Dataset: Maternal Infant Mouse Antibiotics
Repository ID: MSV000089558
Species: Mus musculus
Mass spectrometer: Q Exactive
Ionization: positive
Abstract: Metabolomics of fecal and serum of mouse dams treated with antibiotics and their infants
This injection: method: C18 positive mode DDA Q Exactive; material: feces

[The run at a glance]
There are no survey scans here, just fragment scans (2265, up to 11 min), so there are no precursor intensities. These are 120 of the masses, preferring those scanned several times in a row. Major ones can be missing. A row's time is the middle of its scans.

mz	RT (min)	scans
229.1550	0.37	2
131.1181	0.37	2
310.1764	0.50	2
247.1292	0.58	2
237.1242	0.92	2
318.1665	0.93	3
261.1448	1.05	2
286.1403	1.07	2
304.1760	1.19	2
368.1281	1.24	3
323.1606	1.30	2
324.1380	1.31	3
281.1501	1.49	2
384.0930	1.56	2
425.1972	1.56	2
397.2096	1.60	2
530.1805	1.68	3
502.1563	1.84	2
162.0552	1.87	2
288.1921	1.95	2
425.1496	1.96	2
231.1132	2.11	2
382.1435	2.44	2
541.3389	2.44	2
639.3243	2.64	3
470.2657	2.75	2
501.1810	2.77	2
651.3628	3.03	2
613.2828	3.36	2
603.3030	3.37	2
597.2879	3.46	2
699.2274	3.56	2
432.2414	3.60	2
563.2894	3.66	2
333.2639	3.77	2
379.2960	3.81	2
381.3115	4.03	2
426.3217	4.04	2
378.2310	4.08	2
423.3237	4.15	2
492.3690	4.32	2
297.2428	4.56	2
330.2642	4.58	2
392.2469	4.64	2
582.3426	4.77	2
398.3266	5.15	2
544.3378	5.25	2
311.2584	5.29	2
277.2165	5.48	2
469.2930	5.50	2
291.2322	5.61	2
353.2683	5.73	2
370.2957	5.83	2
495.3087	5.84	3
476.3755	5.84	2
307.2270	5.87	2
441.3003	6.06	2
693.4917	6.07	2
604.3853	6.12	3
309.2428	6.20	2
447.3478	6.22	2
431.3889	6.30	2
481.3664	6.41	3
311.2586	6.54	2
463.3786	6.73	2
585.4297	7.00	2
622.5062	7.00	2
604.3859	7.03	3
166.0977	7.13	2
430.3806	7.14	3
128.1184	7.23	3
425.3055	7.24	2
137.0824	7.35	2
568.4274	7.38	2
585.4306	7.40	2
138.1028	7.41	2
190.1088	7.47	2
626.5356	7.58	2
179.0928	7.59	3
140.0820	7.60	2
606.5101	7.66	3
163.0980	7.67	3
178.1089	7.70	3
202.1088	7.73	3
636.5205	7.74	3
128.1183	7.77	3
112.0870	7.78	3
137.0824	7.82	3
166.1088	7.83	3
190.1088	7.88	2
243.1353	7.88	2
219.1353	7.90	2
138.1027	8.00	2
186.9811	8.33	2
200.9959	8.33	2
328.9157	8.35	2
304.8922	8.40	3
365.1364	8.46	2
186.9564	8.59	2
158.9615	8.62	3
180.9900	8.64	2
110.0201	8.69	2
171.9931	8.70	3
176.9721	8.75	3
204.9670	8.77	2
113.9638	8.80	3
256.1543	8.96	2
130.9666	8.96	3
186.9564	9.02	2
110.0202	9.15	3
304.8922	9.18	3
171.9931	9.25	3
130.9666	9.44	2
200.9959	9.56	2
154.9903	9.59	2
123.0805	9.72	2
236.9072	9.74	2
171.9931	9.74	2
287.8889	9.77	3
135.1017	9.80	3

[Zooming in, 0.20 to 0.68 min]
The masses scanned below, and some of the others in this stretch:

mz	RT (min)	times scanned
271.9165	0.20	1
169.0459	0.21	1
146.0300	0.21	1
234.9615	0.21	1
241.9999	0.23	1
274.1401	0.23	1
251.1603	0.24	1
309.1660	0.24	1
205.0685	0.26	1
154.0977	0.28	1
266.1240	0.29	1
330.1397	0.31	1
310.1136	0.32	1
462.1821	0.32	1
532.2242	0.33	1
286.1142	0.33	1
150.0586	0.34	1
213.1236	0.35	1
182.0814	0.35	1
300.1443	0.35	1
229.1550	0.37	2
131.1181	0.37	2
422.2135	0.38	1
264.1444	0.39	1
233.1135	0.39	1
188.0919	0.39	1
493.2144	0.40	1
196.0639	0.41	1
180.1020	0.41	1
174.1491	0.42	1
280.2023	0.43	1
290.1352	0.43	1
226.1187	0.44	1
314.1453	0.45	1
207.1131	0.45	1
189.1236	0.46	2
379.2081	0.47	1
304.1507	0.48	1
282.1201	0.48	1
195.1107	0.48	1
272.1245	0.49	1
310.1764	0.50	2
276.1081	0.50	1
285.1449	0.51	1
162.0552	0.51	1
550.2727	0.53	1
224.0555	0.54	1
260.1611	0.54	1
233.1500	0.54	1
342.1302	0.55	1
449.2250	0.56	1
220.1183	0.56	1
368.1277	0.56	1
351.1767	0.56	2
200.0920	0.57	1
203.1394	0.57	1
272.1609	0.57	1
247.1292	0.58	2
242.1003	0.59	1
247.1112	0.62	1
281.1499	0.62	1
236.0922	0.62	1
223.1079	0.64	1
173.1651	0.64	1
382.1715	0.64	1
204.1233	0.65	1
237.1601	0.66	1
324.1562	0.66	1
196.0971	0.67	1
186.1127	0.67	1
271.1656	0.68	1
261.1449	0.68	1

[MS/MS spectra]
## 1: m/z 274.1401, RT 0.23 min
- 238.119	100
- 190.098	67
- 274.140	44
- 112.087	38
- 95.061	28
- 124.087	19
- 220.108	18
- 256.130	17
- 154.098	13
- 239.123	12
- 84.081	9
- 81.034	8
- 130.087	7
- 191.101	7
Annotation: C11H20N3O5+; most likely C11H19N3O5 as [M+H]+. No structure assigned. Confidence 0.96.
Structure candidates for C11H19N3O5 [M+H]+, most likely first:
O=CC(NCCc1c[nH]cn1)C(O)C(O)C(O)CO (in silico) 8%
O=C(CNCCc1cnc[nH]1)C(O)C(O)C(O)CO (in silico) 5%
other 87%
Peak formulas, by exact mass:
m/z 274.140 C11H20N3O5+ precursor
m/z 256.130 C11H18N3O4+ loss of H2O
m/z 238.119 C11H16N3O3+ loss of 2 H2O
m/z 220.108 C11H14N3O2+ loss of 3 H2O
m/z 190.098 C10H12N3O+
m/z 154.098 C7H12N3O+ loss of C4H8O4
m/z 130.087 C6H12NO2+ loss of C5H8N2O3
m/z 124.087 C6H10N3+ loss of C5H10O5
m/z 112.087 C5H10N3+ loss of C6H10O5
m/z 95.061 C5H7N2+ loss of C6H13NO5
m/z 84.081 C5H10N+ loss of C6H10N2O5
m/z 81.034 C5H5O+ loss of C6H15N3O4

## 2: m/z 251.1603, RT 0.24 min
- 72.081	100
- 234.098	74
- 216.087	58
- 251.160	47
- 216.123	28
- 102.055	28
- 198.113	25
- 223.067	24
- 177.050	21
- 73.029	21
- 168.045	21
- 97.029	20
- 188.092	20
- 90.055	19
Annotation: C10H23N2O5+; most likely C10H22N2O5 as [M+H]+. No structure assigned. Confidence 0.95.
Structure candidates for C10H22N2O5 [M+H]+, most likely first:
NCCCCNCC(=O)C(O)C(O)C(O)CO (in silico) 4%
NCCCCNCC1(O)OCC(O)C(O)C1O (in silico) 3%
NCCCCNCC1(O)OC(CO)C(O)C1O (in silico) 3%
other 90%
Peak formulas, by exact mass:
m/z 251.160 C10H23N2O5+ precursor
m/z 216.123 C10H18NO4+ loss of H2O + NH3
m/z 198.113 C10H16NO3+ loss of 2 H2O + NH3
m/z 188.092 C8H14NO4+
m/z 102.055 C4H8NO2+ loss of C6H15NO3
m/z 97.029 C5H5O2+
m/z 90.055 C3H8NO2+ loss of C7H15NO3
m/z 73.029 C3H5O2+ loss of C7H18N2O3
m/z 72.081 C4H10N+ loss of C6H13NO5

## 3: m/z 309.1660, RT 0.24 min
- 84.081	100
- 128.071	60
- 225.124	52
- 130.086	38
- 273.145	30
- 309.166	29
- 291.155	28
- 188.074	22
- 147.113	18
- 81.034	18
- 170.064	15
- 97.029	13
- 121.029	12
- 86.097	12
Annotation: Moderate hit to fructosyl-lysine, C(O)(C(=O)CNCCCCC(N)C(=O)O)C(O)C(O)CO; C12H24N2O7 as [M+H]+. The formula is firmer than the structure. (Organic acids and derivatives / Carboxylic acids and derivatives).
Peak formulas, by exact mass:
m/z 309.166 C12H25N2O7+ precursor
m/z 291.155 C12H23N2O6+ loss of H2O
m/z 273.145 C12H21N2O5+ loss of 2 H2O
m/z 225.124 C11H17N2O3+
m/z 147.113 C6H15N2O2+ loss of C6H10O5
m/z 130.086 C6H12NO2+ loss of C6H13NO5
m/z 128.071 C6H10NO2+ loss of C6H15NO5
m/z 86.097 C5H12N+
m/z 84.081 C5H10N+
m/z 81.034 C5H5O+

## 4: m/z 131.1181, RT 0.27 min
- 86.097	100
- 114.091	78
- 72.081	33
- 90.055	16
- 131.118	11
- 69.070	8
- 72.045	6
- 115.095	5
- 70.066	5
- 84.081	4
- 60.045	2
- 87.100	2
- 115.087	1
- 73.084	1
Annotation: Ion formula C6H15N2O+; adduct and structure open. Confidence 1.00. Class: Carboximidic acids and derivatives.
Structure candidates for C6H14N2O [M+H]+, most likely first:
N-acetylputrescine, CC(=O)NCCCCN 18%
N-(5-aminopentyl)formamide, NCCCCCNC=O 4%
other 78%
Peak formulas, by exact mass:
m/z 131.118 C6H15N2O+ precursor
m/z 114.091 C6H12NO+ loss of NH3
m/z 86.097 C5H12N+ loss of CH3NO
m/z 84.081 C5H10N+ loss of CH5NO
m/z 72.081 C4H10N+ loss of C2H5NO
m/z 72.045 C3H6NO+ loss of C3H9N
m/z 70.066 C4H8N+ loss of C2H7NO
m/z 69.070 C5H9+ loss of CH6N2O

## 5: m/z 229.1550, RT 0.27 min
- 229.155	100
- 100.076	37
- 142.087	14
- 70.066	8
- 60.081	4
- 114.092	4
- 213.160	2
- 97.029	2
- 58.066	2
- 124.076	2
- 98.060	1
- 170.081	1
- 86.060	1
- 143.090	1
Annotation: Ion formula C11H21N2O3+; adduct and structure open. Confidence 0.97.
Structure candidates, most likely first:
Tmap, CC(C(=O)N1CCCC1C(=O)[O-])[N+](C)(C)C as [M]+ 23%
C[N+](C)(C)CCC(=O)N1CCCC1C(=O)O as [M]+ (in silico) 3%
other 74%
Peak formulas, by exact mass:
m/z 229.155 C11H21N2O3+ precursor
m/z 142.087 C7H12NO2+ loss of C4H9NO
m/z 124.076 C7H10NO+ loss of C4H11NO2
m/z 114.092 C6H12NO+ loss of C5H9NO2
m/z 100.076 C5H10NO+ loss of C6H11NO2
m/z 97.029 C5H5O2+ loss of C6H16N2O
m/z 70.066 C4H8N+ loss of C7H13NO3
m/z 60.081 C3H10N+ loss of C8H11NO3
m/z 58.066 C3H8N+ loss of C8H13NO3

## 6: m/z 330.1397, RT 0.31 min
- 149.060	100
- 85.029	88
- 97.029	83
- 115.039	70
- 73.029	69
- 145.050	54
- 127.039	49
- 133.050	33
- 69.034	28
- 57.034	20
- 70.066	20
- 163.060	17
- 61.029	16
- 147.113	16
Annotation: C11H24NO10+; most likely C11H20O10 as [M+NH4]+. No structure assigned. Confidence 0.98.
Peak formulas, by exact mass:
m/z 163.060 C6H11O5+ loss of C5H13NO5
m/z 149.060 C9H9O2+
m/z 145.050 C6H9O4+
m/z 133.050 C5H9O4+ loss of C6H15NO6
m/z 127.039 C6H7O3+
m/z 115.039 C5H7O3+
m/z 97.029 C5H5O2+
m/z 85.029 C4H5O2+
m/z 73.029 C3H5O2+
m/z 69.034 C4H5O+
m/z 61.029 C2H5O2+
m/z 57.034 C3H5O+

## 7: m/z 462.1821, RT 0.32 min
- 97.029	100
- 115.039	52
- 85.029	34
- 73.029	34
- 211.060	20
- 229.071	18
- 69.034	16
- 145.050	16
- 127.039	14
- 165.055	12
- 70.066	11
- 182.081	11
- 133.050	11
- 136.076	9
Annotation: Best ion formula, uncertain: C16H32NO14+. Confidence 0.80.
Peak formulas, by exact mass:
m/z 229.071 C10H13O6+
m/z 211.060 C10H11O5+
m/z 182.081 C9H12NO3+
m/z 165.055 C9H9O3+
m/z 145.050 C6H9O4+
m/z 133.050 C5H9O4+
m/z 127.039 C6H7O3+
m/z 115.039 C5H7O3+
m/z 97.029 C5H5O2+
m/z 85.029 C4H5O2+
m/z 73.029 C3H5O2+
m/z 69.034 C4H5O+

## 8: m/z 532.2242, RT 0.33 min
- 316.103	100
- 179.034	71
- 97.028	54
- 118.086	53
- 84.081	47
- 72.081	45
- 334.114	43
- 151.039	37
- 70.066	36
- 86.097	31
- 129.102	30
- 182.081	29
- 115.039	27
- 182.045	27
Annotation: Small ions: 129.102 C6H13N2O+, 118.086 C5H12NO2+, 115.039 C5H7O3+, 97.028 C5H5O2+, 86.097 C5H12N+, 84.081 C5H10N+, 72.081 C4H10N+, 70.066 C4H8N+. Often a marker: 86.097 (leucine or isoleucine immonium), 84.081 (lysine or pipecolate immonium), 70.066 (proline immonium); isomers are possible.

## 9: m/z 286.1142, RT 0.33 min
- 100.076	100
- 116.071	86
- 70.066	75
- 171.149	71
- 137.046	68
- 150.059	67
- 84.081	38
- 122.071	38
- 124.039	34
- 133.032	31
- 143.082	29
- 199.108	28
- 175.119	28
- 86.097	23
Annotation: Best ion formula, uncertain: C10H16N5O5+. Another ion of the same compound would help confirm this. Confidence 0.53.
Peak formulas, by exact mass:
m/z 199.108 C9H15N2O3+ loss of CHN3O2
m/z 143.082 C6H11N2O2+ loss of C4H5N3O3
m/z 137.046 C5H5N4O+ loss of C5H11NO4
m/z 124.039 C6H6NO2+ loss of C4H10N4O3
m/z 122.071 C6H8N3+ loss of C4H8N2O5
m/z 116.071 C5H10NO2+ loss of C5H6N4O3
m/z 100.076 C5H10NO+ loss of C5H6N4O4
m/z 86.097 C5H12N+
m/z 84.081 C5H10N+
m/z 70.066 C4H8N+

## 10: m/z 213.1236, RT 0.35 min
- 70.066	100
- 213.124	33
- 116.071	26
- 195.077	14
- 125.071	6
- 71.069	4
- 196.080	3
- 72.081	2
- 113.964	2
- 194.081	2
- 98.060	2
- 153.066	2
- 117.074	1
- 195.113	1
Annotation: Ion formula C10H17N2O3+; adduct and structure open. Confidence 1.00. Class: Carboxylic acids and derivatives.
Peak formulas, by exact mass:
m/z 213.124 C10H17N2O3+ precursor
m/z 125.071 C6H9N2O+ loss of C4H8O2
m/z 116.071 C5H10NO2+ loss of C5H7NO
m/z 70.066 C4H8N+ loss of C6H9NO3

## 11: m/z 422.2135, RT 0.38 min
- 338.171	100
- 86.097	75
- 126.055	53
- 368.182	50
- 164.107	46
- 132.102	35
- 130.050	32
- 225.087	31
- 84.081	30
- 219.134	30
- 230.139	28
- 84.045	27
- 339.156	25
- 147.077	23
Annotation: C17H32N3O9+; most likely C17H31N3O9 as [M+H]+. No structure assigned. Confidence 0.93. Class: Carboxylic acids and derivatives.
Peak formulas, by exact mass:
m/z 368.182 C17H26N3O6+ loss of 3 H2O
m/z 339.156 C16H23N2O6+
m/z 338.171 C16H24N3O5+
m/z 230.139 C11H20NO4+ loss of C6H12N2O5
m/z 225.087 C10H13N2O4+
m/z 219.134 C9H19N2O4+
m/z 164.107 C10H14NO+
m/z 147.077 C5H11N2O3+
m/z 132.102 C6H14NO2+
m/z 130.050 C5H8NO3+
m/z 126.055 C6H8NO2+
m/z 86.097 C5H12N+
m/z 84.081 C5H10N+
m/z 84.045 C4H6NO+

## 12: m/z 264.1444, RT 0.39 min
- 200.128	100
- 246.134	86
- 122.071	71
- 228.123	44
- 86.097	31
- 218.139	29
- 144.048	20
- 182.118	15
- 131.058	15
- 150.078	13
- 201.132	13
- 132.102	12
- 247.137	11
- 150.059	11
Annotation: C11H22NO6+; most likely C11H21NO6 as [M+H]+. No structure assigned. Confidence 0.97. Class: Carboxylic acids and derivatives.
Structure candidates for C11H21NO6 [M+H]+, most likely first:
CC(C)CC(NCC(=O)C(O)C(O)CO)C(=O)O 19%
CC(C)CC(NCC1(O)OCC(O)C1O)C(=O)O (in silico) 6%
other 75%
Peak formulas, by exact mass:
m/z 246.134 C11H20NO5+ loss of H2O
m/z 228.123 C11H18NO4+ loss of 2 H2O
m/z 218.139 C10H20NO4+ loss of CH2O2
m/z 200.128 C10H18NO3+ loss of CH2O2 + H2O
m/z 182.118 C10H16NO2+
m/z 132.102 C6H14NO2+ loss of C5H8O4
m/z 86.097 C5H12N+ loss of C6H10O6

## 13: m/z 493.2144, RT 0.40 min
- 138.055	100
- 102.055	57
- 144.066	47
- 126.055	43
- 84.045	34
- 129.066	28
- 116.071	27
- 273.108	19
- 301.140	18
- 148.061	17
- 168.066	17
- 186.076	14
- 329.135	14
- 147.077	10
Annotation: Tentatively (NAM)-Aq, CC(=O)NC1C(O)OC(CO)C(O)C1OC(C)C(=O)NC(C)C(=O)NC(CCC(=O)O)C(N)=O or a related isomer (C19H32N4O11, [M+H]+). Confidence 0.53. Class: Saccharolipids.
Structure candidates for C19H32N4O11 [M+H]+, most likely first:
(NAM)-Aq, CC(=O)NC1C(O)OC(CO)C(O)C1OC(C)C(=O)NC(C)C(=O)NC(CCC(=O)O)C(N)=O 30%
N-Acetylmuramyl-L-alanyl-L-isoglutamine, CC(=O)N(C(C)C(=O)NC(CCC(=O)O)C(N)=O)C1OC(CO)C(O)C(OC(C)C(=O)O)C1N 16%
CC(=O)NC(C=O)C(OC(C)C(=O)NC(C)C(=O)NC(CCC(=O)O)C(N)=O)C(O)C(O)CO 6%
CNC(=O)C(OC(C(C=O)NC(C)=O)C(O)C(O)CO)C(C)C(=O)NC(CCC(=O)O)C(N)=O 3%
other 45%
Peak formulas, by exact mass:
m/z 329.135 C14H21N2O7+ loss of C5H12N2O4
m/z 301.140 C13H21N2O6+ loss of C6H12N2O5
m/z 273.108 C11H17N2O6+
m/z 186.076 C8H12NO4+
m/z 168.066 C8H10NO3+
m/z 148.061 C5H10NO4+
m/z 147.077 C5H11N2O3+
m/z 144.066 C6H10NO3+
m/z 138.055 C7H8NO2+
m/z 129.066 C5H9N2O2+
m/z 126.055 C6H8NO2+
m/z 116.071 C5H10NO2+
m/z 102.055 C4H8NO2+
m/z 84.045 C4H6NO+

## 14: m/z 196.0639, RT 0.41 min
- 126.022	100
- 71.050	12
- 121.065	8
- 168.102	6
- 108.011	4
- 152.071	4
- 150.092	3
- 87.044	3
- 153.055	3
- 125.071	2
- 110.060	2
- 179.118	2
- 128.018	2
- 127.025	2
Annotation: C6H14NO4S+; most likely C6H13NO4S as [M+H]+. No structure assigned. Confidence 0.96.
Structure candidates for C6H13NO4S [M+H]+, most likely first:
2-(butanoylamino)ethanesulfonic acid, CCCC(=O)NCCS(=O)(=O)O (in silico) 14%
other 86%
Peak formulas, by exact mass:
m/z 126.022 C2H8NO3S+ loss of C4H6O
m/z 71.050 C4H7O+ loss of C2H7NO3S

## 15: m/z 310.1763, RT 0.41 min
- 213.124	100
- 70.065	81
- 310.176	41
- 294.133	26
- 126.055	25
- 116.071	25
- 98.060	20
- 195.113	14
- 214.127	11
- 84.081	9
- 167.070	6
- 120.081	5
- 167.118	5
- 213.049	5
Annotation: Likely Pro-Pro-Pro, O=C(O)C1CCCN1C(=O)C1CCCN1C(=O)C1CCCN1 or a close isomer (C15H23N3O4, [M+H]+). Confidence 0.75.
Peak formulas, by exact mass:
m/z 310.176 C15H24N3O4+ precursor
m/z 213.124 C10H17N2O3+ loss of C5H7NO
m/z 195.113 C10H15N2O2+ loss of C5H9NO2
m/z 167.118 C9H15N2O+ loss of C6H9NO3
m/z 167.070 C9H11O3+ loss of C6H13N3O
m/z 126.055 C6H8NO2+ loss of C9H16N2O2
m/z 120.081 C8H10N+ loss of C7H14N2O4
m/z 116.071 C5H10NO2+ loss of C10H14N2O2
m/z 98.060 C5H8NO+
m/z 84.081 C5H10N+
m/z 70.065 C4H8N+

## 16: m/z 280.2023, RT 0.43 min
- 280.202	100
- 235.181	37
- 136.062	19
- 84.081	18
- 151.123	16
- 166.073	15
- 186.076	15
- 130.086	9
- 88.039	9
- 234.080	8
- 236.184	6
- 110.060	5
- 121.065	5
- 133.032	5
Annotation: Best ion formula, uncertain: C15H26N3O2+. Confidence 0.61.
Peak formulas, by exact mass:
m/z 280.202 C15H26N3O2+ precursor
m/z 235.181 C14H23N2O+ loss of CH3NO
m/z 151.123 C9H15N2+ loss of C6H11NO2
m/z 130.086 C6H12NO2+ loss of C9H14N2
m/z 121.065 C8H9O+ loss of C7H17N3O
m/z 110.060 C6H8NO+ loss of C9H18N2O
m/z 88.039 C3H6NO2+ loss of C12H20N2
m/z 84.081 C5H10N+ loss of C10H16N2O2

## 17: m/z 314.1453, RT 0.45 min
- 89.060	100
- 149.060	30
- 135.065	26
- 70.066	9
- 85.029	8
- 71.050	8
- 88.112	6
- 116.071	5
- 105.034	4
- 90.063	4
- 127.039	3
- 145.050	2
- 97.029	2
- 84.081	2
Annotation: C11H24NO9+; most likely C11H20O9 as [M+NH4]+. No structure assigned. Confidence 0.98.
Peak formulas, by exact mass:
m/z 149.060 C9H9O2+
m/z 135.065 C5H11O4+ loss of C6H13NO5
m/z 105.034 C7H5O+
m/z 89.060 C4H9O2+
m/z 85.029 C4H5O2+
m/z 71.050 C4H7O+

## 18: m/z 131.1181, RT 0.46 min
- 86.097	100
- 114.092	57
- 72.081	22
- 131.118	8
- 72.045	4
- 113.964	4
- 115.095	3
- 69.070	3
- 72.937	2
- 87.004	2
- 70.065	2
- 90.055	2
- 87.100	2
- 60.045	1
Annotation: Ion formula C6H15N2O+; adduct and structure open. Confidence 1.00. Class: Carboxylic acids and derivatives. Possibly formed in the source.
Peak formulas, by exact mass:
m/z 131.118 C6H15N2O+ precursor
m/z 114.092 C6H12NO+ loss of NH3
m/z 86.097 C5H12N+ loss of CH3NO
m/z 72.081 C4H10N+ loss of C2H5NO
m/z 72.045 C3H6NO+ loss of C3H9N

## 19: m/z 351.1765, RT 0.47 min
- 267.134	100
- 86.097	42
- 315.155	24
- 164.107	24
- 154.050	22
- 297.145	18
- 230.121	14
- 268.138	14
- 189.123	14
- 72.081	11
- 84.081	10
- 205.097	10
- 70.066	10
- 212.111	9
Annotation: C14H27N2O8+; most likely C14H26N2O8 as [M+H]+. No structure assigned. Confidence 0.95.
Structure candidates for C14H26N2O8 [M+H]+, most likely first:
CC(C)CC(NCC(=O)C(O)C(O)C(O)CO)C(=O)NCC(=O)O (in silico) 10%
CC(C)CC(NC(C=O)C(O)C(O)C(O)CO)C(=O)NCC(=O)O (in silico) 3%
other 87%
Peak formulas, by exact mass:
m/z 315.155 C14H23N2O6+ loss of 2 H2O
m/z 297.145 C14H21N2O5+ loss of 3 H2O
m/z 267.134 C13H19N2O4+
m/z 205.097 C11H13N2O2+
m/z 189.123 C8H17N2O3+ loss of C6H10O5
m/z 164.107 C10H14NO+
m/z 154.050 C7H8NO3+
m/z 86.097 C5H12N+
m/z 84.081 C5H10N+
m/z 72.081 C4H10N+
m/z 70.066 C4H8N+

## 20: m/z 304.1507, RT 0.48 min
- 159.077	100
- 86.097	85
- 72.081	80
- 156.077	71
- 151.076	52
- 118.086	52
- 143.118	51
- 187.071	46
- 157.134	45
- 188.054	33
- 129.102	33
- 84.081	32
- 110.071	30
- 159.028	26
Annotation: C12H22N3O6+; most likely C12H21N3O6 as [M+H]+. No structure assigned. Confidence 0.95.
Peak formulas, by exact mass:
m/z 187.071 C7H11N2O4+ loss of C5H11NO2
m/z 159.077 C6H11N2O3+ loss of C6H11NO3
m/z 159.028 C4H5N3O4+•
m/z 157.134 C8H17N2O+ loss of C4H5NO5
m/z 156.077 C6H10N3O2+ loss of C6H12O4
m/z 151.076 C9H11O2+ loss of C3H11N3O4
m/z 143.118 C7H15N2O+ loss of C5H7NO5
m/z 129.102 C6H13N2O+ loss of C6H9NO5
m/z 118.086 C5H12NO2+ loss of C7H10N2O4
m/z 110.071 C5H8N3+ loss of C7H14O6
m/z 86.097 C5H12N+
m/z 84.081 C5H10N+
m/z 72.081 C4H10N+

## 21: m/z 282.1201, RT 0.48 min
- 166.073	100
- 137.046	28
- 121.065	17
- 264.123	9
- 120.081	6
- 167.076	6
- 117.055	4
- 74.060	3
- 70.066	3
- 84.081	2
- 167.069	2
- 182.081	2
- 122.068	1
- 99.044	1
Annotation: C11H16N5O4+; most likely C11H15N5O4 as [M+H]+. No structure assigned. Confidence 0.98. Class: Purine nucleosides.
Peak formulas, by exact mass:
m/z 166.073 C6H8N5O+ loss of C5H8O3
m/z 137.046 C5H5N4O+ loss of C6H11NO3
m/z 121.065 C8H9O+ loss of C3H7N5O3
m/z 120.081 C8H10N+ loss of C3H6N4O4

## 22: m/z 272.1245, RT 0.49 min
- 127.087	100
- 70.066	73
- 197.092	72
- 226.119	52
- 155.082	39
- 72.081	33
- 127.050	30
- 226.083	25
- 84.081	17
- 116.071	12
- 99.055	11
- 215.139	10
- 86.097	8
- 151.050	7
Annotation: C11H18N3O5+; most likely C11H17N3O5 as [M+H]+. No structure assigned. Confidence 0.75.
Structure candidates for C11H17N3O5 [M+H]+, most likely first:
CC(C)C1N=C(O)C(CC(=O)NCC(=O)O)N=C1O (in silico) 17%
other 83%
Peak formulas, by exact mass:
m/z 226.119 C10H16N3O3+ loss of CH2O2
m/z 226.083 C9H12N3O4+ loss of C2H6O
m/z 197.092 C9H13N2O3+ loss of C2H5NO2
m/z 155.082 C7H11N2O2+ loss of C4H7NO3
m/z 151.050 C7H7N2O2+ loss of C4H11NO3
m/z 127.087 C6H11N2O+ loss of C5H7NO4
m/z 127.050 C5H7N2O2+ loss of C6H11NO3
m/z 116.071 C5H10NO2+ loss of C6H8N2O3
m/z 99.055 C4H7N2O+ loss of C7H11NO4
m/z 86.097 C5H12N+ loss of C6H6N2O5
m/z 84.081 C5H10N+ loss of C6H8N2O5
m/z 72.081 C4H10N+
m/z 70.066 C4H8N+

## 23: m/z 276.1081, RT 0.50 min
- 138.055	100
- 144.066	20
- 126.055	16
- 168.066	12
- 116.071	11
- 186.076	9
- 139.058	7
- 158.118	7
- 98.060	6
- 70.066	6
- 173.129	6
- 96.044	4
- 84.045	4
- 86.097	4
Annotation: Ion formula C11H18NO7+; adduct and structure open. Confidence 1.00. Class: Organooxygen compounds.
Peak formulas, by exact mass:
m/z 186.076 C8H12NO4+ loss of C3H6O3
m/z 168.066 C8H10NO3+ loss of C3H8O4
m/z 158.118 C8H16NO2+ loss of C3H2O5
m/z 144.066 C6H10NO3+ loss of C5H8O4
m/z 138.055 C7H8NO2+ loss of C4H10O5
m/z 126.055 C6H8NO2+ loss of C5H10O5
m/z 116.071 C5H10NO2+ loss of C6H8O5
m/z 98.060 C5H8NO+ loss of C6H10O6
m/z 96.044 C5H6NO+ loss of C6H12O6
m/z 86.097 C5H12N+ loss of C6H6O7
m/z 84.045 C4H6NO+ loss of C7H12O6
m/z 70.066 C4H8N+

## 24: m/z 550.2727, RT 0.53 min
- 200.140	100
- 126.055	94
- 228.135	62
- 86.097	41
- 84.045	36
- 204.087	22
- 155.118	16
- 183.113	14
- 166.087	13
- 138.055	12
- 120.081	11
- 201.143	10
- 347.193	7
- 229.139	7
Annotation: C22H40N5O11+; most likely C22H39N5O11 as [M+H]+. No structure assigned. Confidence 0.98.
Structure candidates for C22H39N5O11 [M+H]+, most likely first:
CCC(C)C(NC(=O)C(N)CC(=O)NC1OC(CO)C(O)C(O)C1NC(C)=O)C(=O)NC(C(=O)O)C(C)O (in silico) 8%
CCC(C)C(NC(=O)C(N)CC(N)=O)C(=O)NC(C(=O)O)C(C)OC1OC(CO)C(O)C(O)C1NC(C)=O (in silico) 3%
other 89%
Peak formulas, by exact mass:
m/z 347.193 C14H27N4O6+
m/z 228.135 C10H18N3O3+
m/z 204.087 C8H14NO5+
m/z 200.140 C9H18N3O2+
m/z 183.113 C9H15N2O2+
m/z 166.087 C9H12NO2+
m/z 155.118 C8H15N2O+
m/z 138.055 C7H8NO2+
m/z 126.055 C6H8NO2+
m/z 120.081 C8H10N+
m/z 86.097 C5H12N+
m/z 84.045 C4H6NO+

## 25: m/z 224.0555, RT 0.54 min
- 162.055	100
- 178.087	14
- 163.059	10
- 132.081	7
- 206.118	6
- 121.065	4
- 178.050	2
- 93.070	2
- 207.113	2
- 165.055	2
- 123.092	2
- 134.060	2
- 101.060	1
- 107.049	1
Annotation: C10H10NO5+; most likely C10H9NO5 as [M+H]+. No structure assigned. Confidence 0.94.
Structure candidates for C10H9NO5 [M+H]+, most likely first:
2,3-dihydro-3,5-dihydroxy-2-oxo-3-indoleacetic acid, O=C(O)CC1(O)C(=O)Nc2ccc(O)cc21 40%
CC1(OC(=O)O)CC2=CC(=O)C(=O)C=C2N1 5%
4,6-dihydroxy-2-oxo-1,3-dihydroquinoline-4-carboxylic acid, O=C1CC(O)(C(=O)O)c2cc(O)ccc2N1 4%
other 51%
Peak formulas, by exact mass:
m/z 162.055 C9H8NO2+ loss of CH2O3
m/z 121.065 C8H9O+ loss of C2HNO4

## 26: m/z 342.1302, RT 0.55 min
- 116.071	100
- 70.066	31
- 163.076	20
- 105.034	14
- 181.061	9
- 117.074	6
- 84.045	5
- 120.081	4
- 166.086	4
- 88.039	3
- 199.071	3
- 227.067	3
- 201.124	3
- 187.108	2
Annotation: C14H20N3O7+; most likely C14H19N3O7 as [M+H]+. No structure assigned. Confidence 0.87.
Structure candidates, most likely first:
O=C(O)CC(NC(=O)C1CCC(=O)N1)C(=O)N1CCCC1C(=O)O as [M+H]+ (in silico) 21%
Glu-Asp-Pro, NC(CCC(=O)O)C(=O)NC(CC(=O)O)C(=O)N1CCCC1C(=O)O as [M+H-H2O]+ 3%
other 76%
Peak formulas, by exact mass:
m/z 181.061 C8H9N2O3+ loss of C6H11NO4
m/z 163.076 C10H11O2+ loss of C4H9N3O5
m/z 120.081 C8H10N+
m/z 116.071 C5H10NO2+
m/z 105.034 C7H5O+
m/z 84.045 C4H6NO+
m/z 70.066 C4H8N+

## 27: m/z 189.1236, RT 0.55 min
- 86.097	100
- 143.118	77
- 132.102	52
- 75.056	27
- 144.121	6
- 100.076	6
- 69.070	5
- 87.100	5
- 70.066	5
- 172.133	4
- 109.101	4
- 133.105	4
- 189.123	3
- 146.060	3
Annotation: C8H17N2O3+; most likely C8H16N2O3 as [M+H]+. No structure assigned. Confidence 0.94. Class: Carboxylic acids and derivatives.
Structure candidates for C8H16N2O3 [M+H]+, most likely first:
Gly-Ile, CCC(C)C(NC(=O)CN)C(=O)O 15%
Gly-Leu, CC(C)CC(NC(=O)CN)C(=O)O 12%
other 73%
Peak formulas, by exact mass:
m/z 189.123 C8H17N2O3+ precursor
m/z 143.118 C7H15N2O+ loss of CH2O2
m/z 132.102 C6H14NO2+ loss of C2H3NO
m/z 100.076 C5H10NO+ loss of C3H7NO2
m/z 86.097 C5H12N+ loss of C3H5NO3
m/z 75.056 C2H7N2O+ loss of C6H10O2
m/z 70.066 C4H8N+ loss of C4H9NO3
m/z 69.070 C5H9+ loss of C3H8N2O3

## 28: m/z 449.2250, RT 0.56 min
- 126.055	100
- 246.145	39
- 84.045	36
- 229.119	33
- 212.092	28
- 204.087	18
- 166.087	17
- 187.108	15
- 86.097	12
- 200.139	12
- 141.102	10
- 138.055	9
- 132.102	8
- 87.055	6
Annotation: C18H33N4O9+; most likely C18H32N4O9 as [M+H]+. No structure assigned. Confidence 0.98.
Structure candidates for C18H32N4O9 [M+H]+, most likely first:
CC(=O)NC1C(NC(=O)CC(N)C(=O)NC(CC(C)C)C(=O)O)OC(CO)C(O)C1O (in silico) 10%
CCC(C)C(NC(=O)C(N)CC(=O)NC1OC(CO)C(O)C(O)C1NC(C)=O)C(=O)O (in silico) 3%
other 87%
Peak formulas, by exact mass:
m/z 246.145 C10H20N3O4+
m/z 229.119 C10H17N2O4+
m/z 212.092 C10H14NO4+
m/z 204.087 C8H14NO5+
m/z 200.139 C9H18N3O2+
m/z 187.108 C8H15N2O3+
m/z 166.087 C9H12NO2+
m/z 141.102 C7H13N2O+
m/z 138.055 C7H8NO2+
m/z 132.102 C6H14NO2+
m/z 126.055 C6H8NO2+
m/z 87.055 C3H7N2O+
m/z 86.097 C5H12N+
m/z 84.045 C4H6NO+

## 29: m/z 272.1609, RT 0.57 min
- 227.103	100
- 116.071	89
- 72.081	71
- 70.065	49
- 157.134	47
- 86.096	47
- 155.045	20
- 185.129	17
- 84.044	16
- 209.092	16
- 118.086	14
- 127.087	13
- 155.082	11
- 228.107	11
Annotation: C12H22N3O4+; most likely C12H21N3O4 as [M+H]+. No structure assigned. Confidence 0.93.
Peak formulas, by exact mass:
m/z 227.103 C10H15N2O4+ loss of C2H7N
m/z 209.092 C10H13N2O3+
m/z 185.129 C9H17N2O2+ loss of C3H5NO2
m/z 157.134 C8H17N2O+ loss of C4H5NO3
m/z 155.082 C7H11N2O2+ loss of C5H11NO2
m/z 155.045 C6H7N2O3+ loss of C6H15NO
m/z 127.087 C6H11N2O+ loss of C6H11NO3
m/z 118.086 C5H12NO2+ loss of C7H10N2O2
m/z 116.071 C5H10NO2+ loss of C7H12N2O2
m/z 86.096 C5H12N+ loss of C7H10N2O4
m/z 84.044 C4H6NO+ loss of C8H16N2O3
m/z 72.081 C4H10N+
m/z 70.065 C4H8N+

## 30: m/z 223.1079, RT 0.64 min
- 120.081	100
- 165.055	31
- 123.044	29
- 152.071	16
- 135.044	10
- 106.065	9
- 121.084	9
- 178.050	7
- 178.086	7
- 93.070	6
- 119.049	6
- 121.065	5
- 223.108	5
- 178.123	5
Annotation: C11H15N2O3+; most likely C11H14N2O3 as [M+H]+. No structure assigned. Confidence 0.87.
Peak formulas, by exact mass:
m/z 223.108 C11H15N2O3+ precursor
m/z 178.086 C10H12NO2+ loss of CH3NO
m/z 178.050 C9H8NO3+ loss of C2H7N
m/z 165.055 C9H9O3+ loss of C2H6N2
m/z 152.071 C8H10NO2+ loss of C3H5NO
m/z 135.044 C8H7O2+ loss of C3H8N2O
m/z 123.044 C7H7O2+ loss of C4H8N2O
m/z 121.065 C8H9O+ loss of C3H6N2O2
m/z 120.081 C8H10N+ loss of C3H5NO3
m/z 119.049 C8H7O+ loss of C3H8N2O2
m/z 106.065 C7H8N+ loss of C4H7NO3
m/z 93.070 C7H9+ loss of C4H6N2O3

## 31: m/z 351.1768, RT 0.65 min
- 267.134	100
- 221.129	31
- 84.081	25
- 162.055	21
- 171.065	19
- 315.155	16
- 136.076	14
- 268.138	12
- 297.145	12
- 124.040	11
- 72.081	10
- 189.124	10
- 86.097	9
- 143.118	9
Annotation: Best ion formula, uncertain: C14H27N2O8+. Confidence 0.69.
Peak formulas, by exact mass:
m/z 315.155 C14H23N2O6+ loss of 2 H2O
m/z 297.145 C14H21N2O5+ loss of 3 H2O
m/z 267.134 C13H19N2O4+
m/z 221.129 C12H17N2O2+
m/z 189.124 C8H17N2O3+ loss of C6H10O5
m/z 171.065 C8H11O4+ loss of C6H16N2O4
m/z 162.055 C9H8NO2+
m/z 143.118 C7H15N2O+
m/z 136.076 C8H10NO+
m/z 124.040 C6H6NO2+
m/z 86.097 C5H12N+
m/z 84.081 C5H10N+
m/z 72.081 C4H10N+

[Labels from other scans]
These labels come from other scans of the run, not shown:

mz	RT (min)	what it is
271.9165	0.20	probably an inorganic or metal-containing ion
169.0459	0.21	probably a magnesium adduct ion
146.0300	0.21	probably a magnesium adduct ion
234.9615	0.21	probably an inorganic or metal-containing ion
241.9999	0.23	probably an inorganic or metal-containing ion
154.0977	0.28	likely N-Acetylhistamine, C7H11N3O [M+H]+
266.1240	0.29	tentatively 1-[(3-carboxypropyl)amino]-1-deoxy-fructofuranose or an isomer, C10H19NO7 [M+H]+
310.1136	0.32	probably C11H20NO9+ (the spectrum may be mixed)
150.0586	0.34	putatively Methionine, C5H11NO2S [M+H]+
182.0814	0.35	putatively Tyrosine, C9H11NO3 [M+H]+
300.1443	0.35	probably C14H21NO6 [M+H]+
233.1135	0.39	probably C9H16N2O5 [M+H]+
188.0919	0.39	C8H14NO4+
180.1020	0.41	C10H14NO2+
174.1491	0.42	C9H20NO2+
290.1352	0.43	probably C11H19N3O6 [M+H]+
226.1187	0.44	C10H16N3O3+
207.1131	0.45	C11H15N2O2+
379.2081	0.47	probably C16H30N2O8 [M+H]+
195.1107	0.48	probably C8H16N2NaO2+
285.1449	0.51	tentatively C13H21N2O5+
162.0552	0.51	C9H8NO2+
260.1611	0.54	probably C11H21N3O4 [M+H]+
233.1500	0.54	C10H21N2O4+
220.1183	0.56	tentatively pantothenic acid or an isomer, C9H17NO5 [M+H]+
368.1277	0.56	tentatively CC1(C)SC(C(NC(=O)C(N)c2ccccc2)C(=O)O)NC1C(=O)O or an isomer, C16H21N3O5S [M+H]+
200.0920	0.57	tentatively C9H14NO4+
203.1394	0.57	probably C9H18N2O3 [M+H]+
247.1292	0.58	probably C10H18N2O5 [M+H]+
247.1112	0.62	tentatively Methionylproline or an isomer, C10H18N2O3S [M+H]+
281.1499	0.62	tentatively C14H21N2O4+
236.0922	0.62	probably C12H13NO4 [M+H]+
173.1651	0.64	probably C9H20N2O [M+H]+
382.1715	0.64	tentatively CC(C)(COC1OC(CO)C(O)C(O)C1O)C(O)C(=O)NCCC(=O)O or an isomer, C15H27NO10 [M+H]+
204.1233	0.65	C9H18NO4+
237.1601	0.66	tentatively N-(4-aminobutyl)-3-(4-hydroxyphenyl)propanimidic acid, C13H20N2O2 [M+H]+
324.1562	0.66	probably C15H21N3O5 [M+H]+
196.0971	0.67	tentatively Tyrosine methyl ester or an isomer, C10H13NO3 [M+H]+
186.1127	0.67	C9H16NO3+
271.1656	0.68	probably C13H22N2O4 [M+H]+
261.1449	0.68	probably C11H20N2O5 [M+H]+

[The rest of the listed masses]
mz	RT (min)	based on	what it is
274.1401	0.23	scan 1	probably C11H19N3O5 [M+H]+
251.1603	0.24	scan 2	probably C10H22N2O5 [M+H]+
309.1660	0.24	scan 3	tentatively fructosyl-lysine or an isomer, C12H24N2O7 [M+H]+
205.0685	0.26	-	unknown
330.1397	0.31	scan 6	probably C11H20O10 [M+NH4]+
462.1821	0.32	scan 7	tentatively C16H32NO14+
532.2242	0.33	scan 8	unknown
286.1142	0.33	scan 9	tentatively C10H16N5O5+
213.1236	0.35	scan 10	C10H17N2O3+
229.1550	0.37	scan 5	C11H21N2O3+
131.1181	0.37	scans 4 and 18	C6H15N2O+
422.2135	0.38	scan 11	probably C17H31N3O9 [M+H]+
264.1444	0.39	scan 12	probably C11H21NO6 [M+H]+
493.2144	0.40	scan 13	tentatively (NAM)-Aq or an isomer, C19H32N4O11 [M+H]+
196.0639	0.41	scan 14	probably C6H13NO4S [M+H]+
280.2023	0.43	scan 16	tentatively C15H26N3O2+
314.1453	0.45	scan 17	probably C11H20O9 [M+NH4]+
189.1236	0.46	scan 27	probably C8H16N2O3 [M+H]+
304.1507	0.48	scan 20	probably C12H21N3O6 [M+H]+
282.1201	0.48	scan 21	probably C11H15N5O4 [M+H]+
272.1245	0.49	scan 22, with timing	probably [M+H-H2O]+ of the molecule that gives 290.1352 (C11H19N3O6)
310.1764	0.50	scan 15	likely Pro-Pro-Pro or an isomer, C15H23N3O4 [M+H]+
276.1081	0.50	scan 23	C11H18NO7+
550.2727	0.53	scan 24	probably C22H39N5O11 [M+H]+
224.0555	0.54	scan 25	probably C10H9NO5 [M+H]+
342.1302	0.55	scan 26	probably C14H19N3O7 [M+H]+
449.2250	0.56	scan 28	probably C18H32N4O9 [M+H]+
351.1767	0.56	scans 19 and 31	probably C14H26N2O8 [M+H]+
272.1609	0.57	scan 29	probably C12H21N3O4 [M+H]+
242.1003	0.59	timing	probably [M+Na]+ of the molecule that gives 220.1183 (tentatively pantothenic acid or an isomer)
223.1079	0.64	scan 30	probably C11H14N2O3 [M+H]+

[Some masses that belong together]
- At 0.43 min, 2 masses probably come from one molecule, C11H19N3O6: 290.1352 [M+H]+ and 272.1245 [M+H-H2O]+.
- At 0.56 min, 2 masses probably come from one molecule, tentatively pantothenic acid or an isomer (C9H17NO5): 220.1183 [M+H]+ and 242.1003 [M+Na]+.